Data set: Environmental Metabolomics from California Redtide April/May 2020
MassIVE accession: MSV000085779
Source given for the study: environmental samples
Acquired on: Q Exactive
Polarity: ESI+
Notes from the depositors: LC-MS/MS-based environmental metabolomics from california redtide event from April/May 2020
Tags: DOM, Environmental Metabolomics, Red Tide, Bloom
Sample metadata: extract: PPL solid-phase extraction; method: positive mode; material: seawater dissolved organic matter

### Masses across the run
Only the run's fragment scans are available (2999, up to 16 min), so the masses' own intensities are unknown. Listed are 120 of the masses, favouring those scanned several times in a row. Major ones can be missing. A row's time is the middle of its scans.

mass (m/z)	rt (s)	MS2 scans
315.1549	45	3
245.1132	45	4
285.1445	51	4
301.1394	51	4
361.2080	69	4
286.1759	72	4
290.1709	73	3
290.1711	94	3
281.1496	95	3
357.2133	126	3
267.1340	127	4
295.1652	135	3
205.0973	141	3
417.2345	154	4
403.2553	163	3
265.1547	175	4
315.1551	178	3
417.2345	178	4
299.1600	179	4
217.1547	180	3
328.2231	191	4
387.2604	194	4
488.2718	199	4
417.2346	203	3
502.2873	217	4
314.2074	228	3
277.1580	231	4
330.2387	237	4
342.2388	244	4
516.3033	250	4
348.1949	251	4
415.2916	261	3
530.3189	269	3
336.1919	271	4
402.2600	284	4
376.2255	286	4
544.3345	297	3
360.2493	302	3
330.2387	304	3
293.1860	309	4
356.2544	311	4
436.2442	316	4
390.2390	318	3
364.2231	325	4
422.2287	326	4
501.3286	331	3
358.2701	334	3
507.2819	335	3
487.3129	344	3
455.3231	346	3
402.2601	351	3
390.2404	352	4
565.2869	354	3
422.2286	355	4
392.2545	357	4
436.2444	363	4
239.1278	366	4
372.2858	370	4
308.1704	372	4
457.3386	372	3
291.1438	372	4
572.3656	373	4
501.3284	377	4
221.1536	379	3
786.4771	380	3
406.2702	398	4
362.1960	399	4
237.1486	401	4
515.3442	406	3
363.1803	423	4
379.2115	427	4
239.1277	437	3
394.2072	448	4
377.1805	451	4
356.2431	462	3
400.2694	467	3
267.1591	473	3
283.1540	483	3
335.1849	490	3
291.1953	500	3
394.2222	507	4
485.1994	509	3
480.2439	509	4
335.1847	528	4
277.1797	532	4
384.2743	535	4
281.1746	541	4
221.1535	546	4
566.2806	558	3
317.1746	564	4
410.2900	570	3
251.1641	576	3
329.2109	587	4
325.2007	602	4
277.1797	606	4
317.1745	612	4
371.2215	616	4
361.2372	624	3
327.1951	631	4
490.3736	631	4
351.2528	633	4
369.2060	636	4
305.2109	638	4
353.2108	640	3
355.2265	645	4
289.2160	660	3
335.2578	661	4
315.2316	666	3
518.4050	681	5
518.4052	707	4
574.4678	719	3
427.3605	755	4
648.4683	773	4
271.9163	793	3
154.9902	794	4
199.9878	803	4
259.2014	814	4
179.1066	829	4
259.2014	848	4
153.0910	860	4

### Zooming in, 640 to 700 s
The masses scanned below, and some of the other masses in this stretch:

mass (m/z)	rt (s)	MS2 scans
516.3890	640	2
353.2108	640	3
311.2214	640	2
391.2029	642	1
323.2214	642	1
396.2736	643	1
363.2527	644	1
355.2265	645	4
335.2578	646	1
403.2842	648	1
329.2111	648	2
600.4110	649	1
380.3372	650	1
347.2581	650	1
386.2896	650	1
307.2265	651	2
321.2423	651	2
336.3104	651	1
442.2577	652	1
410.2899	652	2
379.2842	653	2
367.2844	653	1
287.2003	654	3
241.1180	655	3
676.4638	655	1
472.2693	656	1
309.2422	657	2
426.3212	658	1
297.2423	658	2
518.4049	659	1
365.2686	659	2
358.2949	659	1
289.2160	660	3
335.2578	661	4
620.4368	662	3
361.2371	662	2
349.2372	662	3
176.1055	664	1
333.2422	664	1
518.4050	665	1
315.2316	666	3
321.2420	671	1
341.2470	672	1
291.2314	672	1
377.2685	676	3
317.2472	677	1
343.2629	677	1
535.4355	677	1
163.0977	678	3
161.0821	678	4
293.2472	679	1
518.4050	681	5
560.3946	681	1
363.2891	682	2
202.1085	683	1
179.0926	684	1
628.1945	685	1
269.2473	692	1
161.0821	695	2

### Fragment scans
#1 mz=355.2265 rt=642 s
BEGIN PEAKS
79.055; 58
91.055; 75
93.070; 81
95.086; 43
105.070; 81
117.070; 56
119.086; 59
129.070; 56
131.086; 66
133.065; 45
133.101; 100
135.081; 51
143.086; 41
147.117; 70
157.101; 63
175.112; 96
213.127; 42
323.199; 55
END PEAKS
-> The ion is C23H31O3+. (p = 1.00).
Assigned peaks:
79.055: C6H7+
91.055: C7H7+
93.070: C7H9+
95.086: C7H11+
105.070: C8H9+
117.070: C9H9+
119.086: C9H11+
129.070: C10H9+
131.086: C10H11+
133.065: C9H9O+
133.101: C10H13+
135.081: C9H11O+
143.086: C11H11+
147.117: C11H15+
157.101: C12H13+
175.112: C12H15O+
213.127: C15H17O+

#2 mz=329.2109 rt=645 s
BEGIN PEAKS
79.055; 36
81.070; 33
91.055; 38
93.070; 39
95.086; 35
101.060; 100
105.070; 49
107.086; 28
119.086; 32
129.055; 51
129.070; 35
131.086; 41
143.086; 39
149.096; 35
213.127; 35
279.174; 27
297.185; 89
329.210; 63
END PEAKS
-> The ion is C21H29O3+. (p = 1.00).
Assigned peaks:
79.055: C6H7+
81.070: C6H9+
91.055: C7H7+
93.070: C7H9+
95.086: C7H11+
101.060: C5H9O2+
105.070: C8H9+
107.086: C8H11+
119.086: C9H11+
129.055: C6H9O3+
129.070: C10H9+
131.086: C10H11+
143.086: C11H11+
149.096: C10H13O+
213.127: C15H17O+
279.174: C20H23O+
297.185: C20H25O2+
329.210: C21H29O3+ precursor

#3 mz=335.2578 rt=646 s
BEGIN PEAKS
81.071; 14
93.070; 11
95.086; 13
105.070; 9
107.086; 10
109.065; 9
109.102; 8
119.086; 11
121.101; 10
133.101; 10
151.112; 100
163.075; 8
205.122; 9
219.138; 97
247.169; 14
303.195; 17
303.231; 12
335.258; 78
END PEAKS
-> The ion is C21H35O3+. (p = 0.94).
Assigned peaks:
81.071: C6H9+
93.070: C7H9+
95.086: C7H11+
105.070: C8H9+
107.086: C8H11+
109.065: C7H9O+
109.102: C8H13+
119.086: C9H11+
121.101: C9H13+
133.101: C10H13+
151.112: C10H15O+
163.075: C10H11O2+
205.122: C13H17O2+
219.138: C14H19O2+
247.169: C16H23O2+
335.258: C21H35O3+ precursor

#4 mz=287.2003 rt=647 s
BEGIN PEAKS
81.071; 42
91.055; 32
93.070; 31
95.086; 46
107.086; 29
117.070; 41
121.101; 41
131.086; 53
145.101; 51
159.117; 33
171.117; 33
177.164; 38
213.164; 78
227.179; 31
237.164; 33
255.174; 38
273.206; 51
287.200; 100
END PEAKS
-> The ion is C19H27O2+. (p = 1.00).
Assigned peaks:
81.071: C6H9+
91.055: C7H7+
93.070: C7H9+
95.086: C7H11+
107.086: C8H11+
117.070: C9H9+
121.101: C9H13+
131.086: C10H11+
145.101: C11H13+
159.117: C12H15+
171.117: C13H15+
177.164: C13H21+
213.164: C16H21+
227.179: C17H23+
237.164: C18H21+
255.174: C18H23O+
287.200: C19H27O2+ precursor

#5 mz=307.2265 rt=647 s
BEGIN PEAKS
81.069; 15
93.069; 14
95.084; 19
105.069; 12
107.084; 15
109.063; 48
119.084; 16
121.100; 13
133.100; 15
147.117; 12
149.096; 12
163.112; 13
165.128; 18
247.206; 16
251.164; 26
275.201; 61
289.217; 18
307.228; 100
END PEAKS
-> The ion is C19H31O3+. (p = 1.00).
Assigned peaks:
147.117: C11H15+
149.096: C10H13O+
163.112: C11H15O+
165.128: C11H17O+
247.206: C17H27O+
251.164: C15H23O3+
275.201: C18H27O2+
289.217: C19H29O2+
307.228: C19H31O3+ precursor
Structure candidates for C19H30O3 [M+H]+, most likely first:
CCC=CCC1=C(CCCCCCCC(=O)OC)CCC1=O (in silico), p=0.07
CCCC=CC1=C(CCCCCCCC(=O)OC)C(=O)CC1, p=0.03
something else, p=0.90

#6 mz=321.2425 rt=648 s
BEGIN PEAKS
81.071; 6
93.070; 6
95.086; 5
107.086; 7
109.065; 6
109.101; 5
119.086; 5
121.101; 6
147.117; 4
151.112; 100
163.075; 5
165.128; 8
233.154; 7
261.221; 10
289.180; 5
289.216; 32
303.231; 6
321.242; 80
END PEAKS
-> The ion is C20H33O3+. (p = 1.00).
Assigned peaks:
81.071: C6H9+
93.070: C7H9+
95.086: C7H11+
107.086: C8H11+
109.065: C7H9O+
109.101: C8H13+
119.086: C9H11+
121.101: C9H13+
147.117: C11H15+
151.112: C10H15O+
163.075: C10H11O2+
165.128: C11H17O+
233.154: C15H21O2+
261.221: C18H29O+
321.242: C20H33O3+ precursor
Structure candidates for C20H32O3 [M+H]+, most likely first:
11-(3,4-dimethyl-5-propylfuran-2-yl)undec-10-enoic acid, CCCc1oc(C=CCCCCCCCCC(=O)O)c(C)c1C, p=0.14
something else, p=0.86

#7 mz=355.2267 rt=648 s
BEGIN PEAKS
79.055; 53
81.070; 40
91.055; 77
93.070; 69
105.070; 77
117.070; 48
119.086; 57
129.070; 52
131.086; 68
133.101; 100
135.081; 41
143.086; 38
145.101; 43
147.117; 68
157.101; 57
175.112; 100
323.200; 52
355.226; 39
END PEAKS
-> The ion is C23H31O3+. (p = 1.00).
Assigned peaks:
79.055: C6H7+
81.070: C6H9+
91.055: C7H7+
93.070: C7H9+
105.070: C8H9+
117.070: C9H9+
119.086: C9H11+
129.070: C10H9+
131.086: C10H11+
133.101: C10H13+
135.081: C9H11O+
143.086: C11H11+
145.101: C11H13+
147.117: C11H15+
157.101: C12H13+
175.112: C12H15O+
355.226: C23H31O3+ precursor

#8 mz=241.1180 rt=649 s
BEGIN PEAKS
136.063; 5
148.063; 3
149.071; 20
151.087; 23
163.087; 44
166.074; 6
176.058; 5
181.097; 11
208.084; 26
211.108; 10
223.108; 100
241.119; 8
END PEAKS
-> C11H17N2O4+; most likely C11H16N2O4 as [M+H]+. No structure assigned. (p = 1.00). Class: Benzene and substituted derivatives.
Assigned peaks:
149.071: C8H9N2O+
151.087: C8H11N2O+
163.087: C9H11N2O+
181.097: C9H13N2O2+
208.084: C10H12N2O3+•
211.108: C10H15N2O3+
223.108: C11H15N2O3+
241.119: C11H17N2O4+ precursor

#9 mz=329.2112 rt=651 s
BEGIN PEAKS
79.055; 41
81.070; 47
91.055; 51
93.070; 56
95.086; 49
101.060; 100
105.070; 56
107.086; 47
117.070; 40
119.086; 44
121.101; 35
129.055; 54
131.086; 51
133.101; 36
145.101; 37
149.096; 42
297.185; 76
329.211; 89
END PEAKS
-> The ion is C21H29O3+. (p = 1.00).
Assigned peaks:
79.055: C6H7+
81.070: C6H9+
91.055: C7H7+
93.070: C7H9+
95.086: C7H11+
101.060: C5H9O2+
105.070: C8H9+
107.086: C8H11+
117.070: C9H9+
119.086: C9H11+
121.101: C9H13+
129.055: C6H9O3+
131.086: C10H11+
133.101: C10H13+
145.101: C11H13+
149.096: C10H13O+
297.185: C20H25O2+
329.211: C21H29O3+ precursor

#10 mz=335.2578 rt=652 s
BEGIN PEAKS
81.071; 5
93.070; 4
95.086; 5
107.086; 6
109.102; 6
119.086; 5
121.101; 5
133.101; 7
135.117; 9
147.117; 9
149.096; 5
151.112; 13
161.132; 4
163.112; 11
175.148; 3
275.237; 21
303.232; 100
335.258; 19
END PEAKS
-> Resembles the [M+H]+ spectrum of a known compound (C=C1CCC2C(C)(C)CCCC2(C)C1CCC(=CC(=O)OC)COC(C)=O, m/z 377.2686); the precursor differs by -C2H2O. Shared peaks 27, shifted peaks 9. That gives C21H34O3 ([M+H]+). Suggests an acetyl group removed. The formula is firmer than the structure.
Assigned peaks:
81.071: C6H9+
93.070: C7H9+
95.086: C7H11+
107.086: C8H11+
109.102: C8H13+
119.086: C9H11+
121.101: C9H13+
133.101: C10H13+
135.117: C10H15+
147.117: C11H15+
151.112: C10H15O+
161.132: C12H17+
175.148: C13H19+
275.237: C19H31O+
303.232: C20H31O2+
335.258: C21H35O3+ precursor

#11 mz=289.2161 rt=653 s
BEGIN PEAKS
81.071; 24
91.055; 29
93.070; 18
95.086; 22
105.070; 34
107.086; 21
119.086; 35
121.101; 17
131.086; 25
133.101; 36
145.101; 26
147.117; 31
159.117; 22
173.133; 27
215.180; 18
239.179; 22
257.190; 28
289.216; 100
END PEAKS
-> The ion is C19H29O2+. (p = 1.00).
Assigned peaks:
81.071: C6H9+
91.055: C7H7+
93.070: C7H9+
95.086: C7H11+
105.070: C8H9+
107.086: C8H11+
119.086: C9H11+
121.101: C9H13+
131.086: C10H11+
133.101: C10H13+
145.101: C11H13+
147.117: C11H15+
159.117: C12H15+
173.133: C13H17+
215.180: C16H23+
239.179: C18H23+
257.190: C18H25O+
289.216: C19H29O2+ precursor

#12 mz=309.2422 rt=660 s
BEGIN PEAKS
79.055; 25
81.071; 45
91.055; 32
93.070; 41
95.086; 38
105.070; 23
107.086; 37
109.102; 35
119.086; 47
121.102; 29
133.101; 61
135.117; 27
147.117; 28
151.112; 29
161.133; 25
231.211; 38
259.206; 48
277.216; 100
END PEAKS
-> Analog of FA 18:3;O; mass difference +14.0157, +CH2. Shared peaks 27, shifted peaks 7. Ion C19H33O3+, neutral C19H32O3. Treat the relationship as a lead only.
Assigned peaks:
79.055: C6H7+
81.071: C6H9+
91.055: C7H7+
93.070: C7H9+
95.086: C7H11+
105.070: C8H9+
107.086: C8H11+
109.102: C8H13+
119.086: C9H11+
121.102: C9H13+
133.101: C10H13+
135.117: C10H15+
147.117: C11H15+
151.112: C10H15O+
161.133: C12H17+
259.206: C18H27O+
277.216: C18H29O2+

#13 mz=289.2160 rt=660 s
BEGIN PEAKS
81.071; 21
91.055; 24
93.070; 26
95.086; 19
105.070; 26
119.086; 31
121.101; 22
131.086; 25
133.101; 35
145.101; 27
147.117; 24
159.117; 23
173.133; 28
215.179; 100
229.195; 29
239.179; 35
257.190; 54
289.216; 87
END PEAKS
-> The ion is C19H29O2+. (p = 1.00).
Assigned peaks:
81.071: C6H9+
91.055: C7H7+
93.070: C7H9+
95.086: C7H11+
105.070: C8H9+
119.086: C9H11+
121.101: C9H13+
131.086: C10H11+
133.101: C10H13+
145.101: C11H13+
147.117: C11H15+
159.117: C12H15+
173.133: C13H17+
215.179: C16H23+
229.195: C17H25+
239.179: C18H23+
257.190: C18H25O+
289.216: C19H29O2+ precursor

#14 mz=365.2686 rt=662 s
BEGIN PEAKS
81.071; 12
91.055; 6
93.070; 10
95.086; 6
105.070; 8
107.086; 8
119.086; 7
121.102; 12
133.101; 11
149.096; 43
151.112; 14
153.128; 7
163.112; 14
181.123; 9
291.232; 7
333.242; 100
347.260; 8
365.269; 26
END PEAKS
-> The ion is C22H37O4+. (p = 1.00).
Assigned peaks:
81.071: C6H9+
91.055: C7H7+
93.070: C7H9+
95.086: C7H11+
105.070: C8H9+
107.086: C8H11+
119.086: C9H11+
121.102: C9H13+
133.101: C10H13+
149.096: C10H13O+
151.112: C10H15O+
153.128: C10H17O+
163.112: C11H15O+
181.123: C11H17O2+
291.232: C19H31O2+
333.242: C21H33O3+
365.269: C22H37O4+ precursor

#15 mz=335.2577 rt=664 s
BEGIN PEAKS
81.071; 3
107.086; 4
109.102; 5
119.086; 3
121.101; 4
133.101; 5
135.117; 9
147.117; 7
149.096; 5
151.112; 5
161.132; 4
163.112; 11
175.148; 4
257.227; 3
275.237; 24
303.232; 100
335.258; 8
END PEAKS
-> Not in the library, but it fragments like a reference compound (C=C1CCC2C(C)(C)CCCC2(C)C1CCC(=CC(=O)OC)COC(C)=O) offset by -42.0106 = -C2H2O. (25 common, 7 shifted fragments) Formula C21H34O3, [M+H]+. The link is tentative.
Assigned peaks:
81.071: C6H9+
107.086: C8H11+
109.102: C8H13+
119.086: C9H11+
121.101: C9H13+
133.101: C10H13+
135.117: C10H15+
147.117: C11H15+
151.112: C10H15O+
161.132: C12H17+
175.148: C13H19+
257.227: C19H29+
275.237: C19H31O+
303.232: C20H31O2+
335.258: C21H35O3+ precursor

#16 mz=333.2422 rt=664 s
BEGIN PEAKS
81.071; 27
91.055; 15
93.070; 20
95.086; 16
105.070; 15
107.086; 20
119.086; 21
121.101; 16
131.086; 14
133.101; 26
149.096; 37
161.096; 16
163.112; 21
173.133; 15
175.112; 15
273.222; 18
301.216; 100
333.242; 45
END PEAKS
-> The ion is C21H33O3+. (p = 0.99).
Assigned peaks:
81.071: C6H9+
91.055: C7H7+
93.070: C7H9+
95.086: C7H11+
105.070: C8H9+
107.086: C8H11+
119.086: C9H11+
121.101: C9H13+
131.086: C10H11+
133.101: C10H13+
149.096: C10H13O+
161.096: C11H13O+
163.112: C11H15O+
173.133: C13H17+
175.112: C12H15O+
273.222: C19H29O+
301.216: C20H29O2+
333.242: C21H33O3+ precursor

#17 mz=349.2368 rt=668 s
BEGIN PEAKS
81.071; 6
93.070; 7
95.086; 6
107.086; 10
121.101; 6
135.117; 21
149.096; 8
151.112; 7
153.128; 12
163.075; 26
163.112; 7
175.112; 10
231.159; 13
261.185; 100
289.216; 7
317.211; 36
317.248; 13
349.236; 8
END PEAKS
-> C21H33O4+; most likely C21H32O4 as [M+H]+. No structure assigned. (p = 0.88).
Assigned peaks:
81.071: C6H9+
93.070: C7H9+
95.086: C7H11+
107.086: C8H11+
121.101: C9H13+
135.117: C10H15+
149.096: C10H13O+
151.112: C10H15O+
153.128: C10H17O+
163.075: C10H11O2+
163.112: C11H15O+
175.112: C12H15O+
231.159: C12H23O4+
261.185: C17H25O2+
289.216: C19H29O2+
317.211: C20H29O3+
349.236: C21H33O4+ precursor

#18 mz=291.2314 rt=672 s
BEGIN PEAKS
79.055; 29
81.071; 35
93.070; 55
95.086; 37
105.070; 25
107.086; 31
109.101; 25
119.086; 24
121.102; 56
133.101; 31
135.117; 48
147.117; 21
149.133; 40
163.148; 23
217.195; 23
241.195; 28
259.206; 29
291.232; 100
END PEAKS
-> Best formula C19H30O2 as [M+H]+; not identified further.
Assigned peaks:
79.055: C6H7+
81.071: C6H9+
93.070: C7H9+
95.086: C7H11+
105.070: C8H9+
107.086: C8H11+
109.101: C8H13+
119.086: C9H11+
121.102: C9H13+
133.101: C10H13+
135.117: C10H15+
147.117: C11H15+
149.133: C11H17+
163.148: C12H19+
217.195: C16H25+
241.195: C18H25+
259.206: C18H27O+
291.232: C19H31O2+ precursor

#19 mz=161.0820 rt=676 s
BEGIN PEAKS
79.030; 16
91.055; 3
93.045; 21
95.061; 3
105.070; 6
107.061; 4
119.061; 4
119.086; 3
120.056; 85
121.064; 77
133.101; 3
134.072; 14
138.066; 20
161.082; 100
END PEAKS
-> The ion is C8H9N4+. (p = 1.00).
Assigned peaks:
79.030: C4H3N2+
93.045: C5H5N2+
107.061: C6H7N2+
119.061: C7H7N2+
120.056: C6H6N3+
121.064: C6H7N3+•
134.072: C7H8N3+
161.082: C8H9N4+ precursor

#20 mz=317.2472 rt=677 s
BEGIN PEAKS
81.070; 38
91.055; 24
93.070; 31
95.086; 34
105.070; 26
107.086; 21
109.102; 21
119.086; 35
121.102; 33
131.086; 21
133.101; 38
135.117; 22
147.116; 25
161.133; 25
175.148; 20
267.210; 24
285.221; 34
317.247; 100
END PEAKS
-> The ion is C21H33O2+. (p = 1.00).
Assigned peaks:
81.070: C6H9+
91.055: C7H7+
93.070: C7H9+
95.086: C7H11+
105.070: C8H9+
107.086: C8H11+
109.102: C8H13+
119.086: C9H11+
121.102: C9H13+
131.086: C10H11+
133.101: C10H13+
135.117: C10H15+
147.116: C11H15+
161.133: C12H17+
175.148: C13H19+
267.210: C20H27+
285.221: C20H29O+
317.247: C21H33O2+ precursor

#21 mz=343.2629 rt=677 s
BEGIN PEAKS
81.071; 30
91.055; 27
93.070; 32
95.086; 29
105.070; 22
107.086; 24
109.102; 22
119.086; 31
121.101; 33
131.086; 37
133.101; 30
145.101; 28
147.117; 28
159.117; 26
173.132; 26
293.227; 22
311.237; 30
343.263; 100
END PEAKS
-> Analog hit: FA 22:6 | [M+H]+ | delta +14.0157 | +CH2. (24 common, 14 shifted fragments) Likely C23H34O2, observed as [M+H]+. Probably one more CH2 (methylated form or homolog); the site is not known. Treat the relationship as a lead only.
Assigned peaks:
81.071: C6H9+
91.055: C7H7+
93.070: C7H9+
95.086: C7H11+
105.070: C8H9+
107.086: C8H11+
109.102: C8H13+
119.086: C9H11+
121.101: C9H13+
131.086: C10H11+
133.101: C10H13+
145.101: C11H13+
147.117: C11H15+
159.117: C12H15+
173.132: C13H17+
293.227: C22H29+
311.237: C22H31O+
343.263: C23H35O2+ precursor

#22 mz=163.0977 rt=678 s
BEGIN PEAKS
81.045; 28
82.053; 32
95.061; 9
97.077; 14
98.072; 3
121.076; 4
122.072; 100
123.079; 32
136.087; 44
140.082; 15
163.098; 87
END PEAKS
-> The ion is C8H11N4+. (p = 1.00).
Assigned peaks:
81.045: C4H5N2+
95.061: C5H7N2+
97.077: C5H9N2+
122.072: C6H8N3+
123.079: C6H9N3+•
136.087: C7H10N3+
163.098: C8H11N4+ precursor

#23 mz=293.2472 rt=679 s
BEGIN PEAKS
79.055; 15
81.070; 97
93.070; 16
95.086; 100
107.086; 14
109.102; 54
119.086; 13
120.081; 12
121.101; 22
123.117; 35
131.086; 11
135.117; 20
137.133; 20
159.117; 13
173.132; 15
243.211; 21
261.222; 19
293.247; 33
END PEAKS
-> C19H32O2, seen as [M+H]+: FA 18:3 methyl ester. The chain is known only by its carbons and double bonds.
Assigned peaks:
79.055: C6H7+
81.070: C6H9+
93.070: C7H9+
95.086: C7H11+
107.086: C8H11+
109.102: C8H13+
119.086: C9H11+
121.101: C9H13+
123.117: C9H15+
131.086: C10H11+
135.117: C10H15+
137.133: C10H17+
159.117: C12H15+
243.211: C18H27+
261.222: C18H29O+
293.247: C19H33O2+ precursor

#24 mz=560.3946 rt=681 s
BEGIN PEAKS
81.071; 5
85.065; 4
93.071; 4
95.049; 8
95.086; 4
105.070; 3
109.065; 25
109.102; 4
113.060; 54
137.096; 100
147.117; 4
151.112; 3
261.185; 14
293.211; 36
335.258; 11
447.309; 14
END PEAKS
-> Ion formula probably C33H54NO6+. (p = 0.79).
Assigned peaks:
81.071: C6H9+
95.049: C6H7O+
109.065: C7H9O+
109.102: C8H13+
113.060: C6H9O2+
137.096: C9H13O+
261.185: C17H25O2+
293.211: C18H29O3+
335.258: C21H35O3+

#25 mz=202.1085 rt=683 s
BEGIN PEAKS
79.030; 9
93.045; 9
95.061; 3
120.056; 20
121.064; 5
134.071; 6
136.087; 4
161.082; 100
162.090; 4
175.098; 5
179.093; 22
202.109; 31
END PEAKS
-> The ion is C10H12N5+. (p = 1.00).
Assigned peaks:
79.030: C4H3N2+
93.045: C5H5N2+
120.056: C6H6N3+
134.071: C7H8N3+
161.082: C8H9N4+
175.098: C9H11N4+
202.109: C10H12N5+ precursor

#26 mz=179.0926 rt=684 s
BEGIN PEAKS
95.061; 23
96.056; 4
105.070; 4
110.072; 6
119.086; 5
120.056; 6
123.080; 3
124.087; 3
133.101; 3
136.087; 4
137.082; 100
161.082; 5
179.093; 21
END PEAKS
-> The ion is C8H11N4O+. (p = 1.00).
Assigned peaks:
95.061: C5H7N2+
96.056: C4H6N3+
110.072: C5H8N3+
120.056: C6H6N3+
137.082: C6H9N4+
161.082: C8H9N4+
179.093: C8H11N4O+ precursor

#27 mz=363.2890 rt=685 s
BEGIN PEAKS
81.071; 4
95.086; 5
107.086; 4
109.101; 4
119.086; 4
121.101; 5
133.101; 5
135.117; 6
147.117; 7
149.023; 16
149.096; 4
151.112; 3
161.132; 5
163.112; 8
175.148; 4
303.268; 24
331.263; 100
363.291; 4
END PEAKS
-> The ion is C23H39O3+. (p = 1.00).
Assigned peaks:
95.086: C7H11+
107.086: C8H11+
121.101: C9H13+
133.101: C10H13+
135.117: C10H15+
147.117: C11H15+
149.096: C10H13O+
161.132: C12H17+
163.112: C11H15O+
303.268: C21H35O+
331.263: C22H35O2+
363.291: C23H39O3+ precursor

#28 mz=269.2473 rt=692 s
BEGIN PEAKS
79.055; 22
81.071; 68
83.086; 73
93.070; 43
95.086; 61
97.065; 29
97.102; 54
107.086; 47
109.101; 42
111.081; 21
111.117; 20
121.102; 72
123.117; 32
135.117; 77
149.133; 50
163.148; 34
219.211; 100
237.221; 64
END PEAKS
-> The ion is C17H33O2+. (p = 1.00). Class: Fatty Acyls.
Assigned peaks:
79.055: C6H7+
81.071: C6H9+
83.086: C6H11+
93.070: C7H9+
95.086: C7H11+
97.065: C6H9O+
97.102: C7H13+
107.086: C8H11+
109.101: C8H13+
111.081: C7H11O+
111.117: C8H15+
121.102: C9H13+
123.117: C9H15+
135.117: C10H15+
219.211: C16H27+
237.221: C16H29O+
Structure candidates for C17H34O3 [M+H-H2O]+, most likely first:
methyl 7-hydroxyhexadecanoate, CCCCCCCCCC(O)CCCCCC(=O)OC, p=0.07
methyl 10-hydroxyhexadecanoate, CCCCCCC(O)CCCCCCCCC(=O)OC, p=0.07
methyl 8-hydroxyhexadecanoate, CCCCCCCCC(O)CCCCCCC(=O)OC, p=0.06
methyl 6-hydroxyhexadecanoate, CCCCCCCCCCC(O)CCCCC(=O)OC, p=0.05
methyl 9-hydroxyhexadecanoate, CCCCCCCC(O)CCCCCCCC(=O)OC, p=0.03
something else, p=0.72

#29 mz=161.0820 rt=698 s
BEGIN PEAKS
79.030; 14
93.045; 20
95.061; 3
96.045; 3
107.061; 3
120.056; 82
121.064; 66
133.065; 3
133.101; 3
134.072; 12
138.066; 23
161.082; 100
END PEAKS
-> The ion is C8H9N4+. (p = 1.00).
Assigned peaks:
79.030: C4H3N2+
93.045: C5H5N2+
107.061: C6H7N2+
120.056: C6H6N3+
121.064: C6H7N3+•
134.072: C7H8N3+
161.082: C8H9N4+ precursor

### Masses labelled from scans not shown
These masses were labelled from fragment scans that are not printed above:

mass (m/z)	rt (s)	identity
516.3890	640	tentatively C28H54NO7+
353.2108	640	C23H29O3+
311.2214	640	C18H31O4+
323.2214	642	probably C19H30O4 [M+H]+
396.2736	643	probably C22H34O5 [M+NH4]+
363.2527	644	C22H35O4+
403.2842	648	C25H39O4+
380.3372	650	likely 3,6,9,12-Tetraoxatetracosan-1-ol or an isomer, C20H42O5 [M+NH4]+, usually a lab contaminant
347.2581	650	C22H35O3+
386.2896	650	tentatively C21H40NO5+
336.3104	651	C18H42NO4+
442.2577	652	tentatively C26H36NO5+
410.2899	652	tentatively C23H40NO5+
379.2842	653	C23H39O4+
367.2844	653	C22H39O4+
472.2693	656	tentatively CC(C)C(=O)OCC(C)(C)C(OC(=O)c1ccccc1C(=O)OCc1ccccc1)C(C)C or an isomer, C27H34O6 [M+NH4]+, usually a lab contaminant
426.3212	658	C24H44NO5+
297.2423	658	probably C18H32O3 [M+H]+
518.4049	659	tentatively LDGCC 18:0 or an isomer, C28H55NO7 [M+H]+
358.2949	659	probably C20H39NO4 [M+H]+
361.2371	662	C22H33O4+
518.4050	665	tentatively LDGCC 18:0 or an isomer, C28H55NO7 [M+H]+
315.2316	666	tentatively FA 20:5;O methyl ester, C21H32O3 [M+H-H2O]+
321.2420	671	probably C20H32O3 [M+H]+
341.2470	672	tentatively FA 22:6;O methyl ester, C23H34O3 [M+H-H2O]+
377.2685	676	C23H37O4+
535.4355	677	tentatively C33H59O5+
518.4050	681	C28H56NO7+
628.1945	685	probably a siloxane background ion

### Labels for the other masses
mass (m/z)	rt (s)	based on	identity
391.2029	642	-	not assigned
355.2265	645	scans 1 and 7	C23H31O3+
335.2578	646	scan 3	C21H35O3+
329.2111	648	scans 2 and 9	C21H29O3+
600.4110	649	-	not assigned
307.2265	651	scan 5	C19H31O3+
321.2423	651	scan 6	C20H33O3+
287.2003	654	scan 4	C19H27O2+
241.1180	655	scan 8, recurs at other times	probably C11H16N2O4 [M+H]+ (perhaps background, or a peak's tail)
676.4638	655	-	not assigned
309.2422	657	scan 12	C19H33O3+
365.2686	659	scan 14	C22H37O4+
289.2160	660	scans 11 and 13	C19H29O2+
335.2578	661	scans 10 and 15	probably C21H34O3 [M+H]+
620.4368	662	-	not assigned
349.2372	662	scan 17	probably C21H32O4 [M+H]+
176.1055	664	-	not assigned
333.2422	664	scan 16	C21H33O3+
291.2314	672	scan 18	probably C19H30O2 [M+H]+
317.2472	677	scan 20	C21H33O2+
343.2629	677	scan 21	probably C23H34O2 [M+H]+
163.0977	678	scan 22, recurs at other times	C8H11N4+ (perhaps background, or a peak's tail)
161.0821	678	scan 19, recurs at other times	C8H9N4+ (perhaps background, or a peak's tail)
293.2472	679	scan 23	putatively FA 18:3 methyl ester, C19H32O2 [M+H]+
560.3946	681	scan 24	tentatively C33H54NO6+
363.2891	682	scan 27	C23H39O3+
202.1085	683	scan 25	C10H12N5+
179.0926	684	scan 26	C8H11N4O+
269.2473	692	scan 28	C17H33O2+
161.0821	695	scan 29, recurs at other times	C8H9N4+ (perhaps background, or a peak's tail)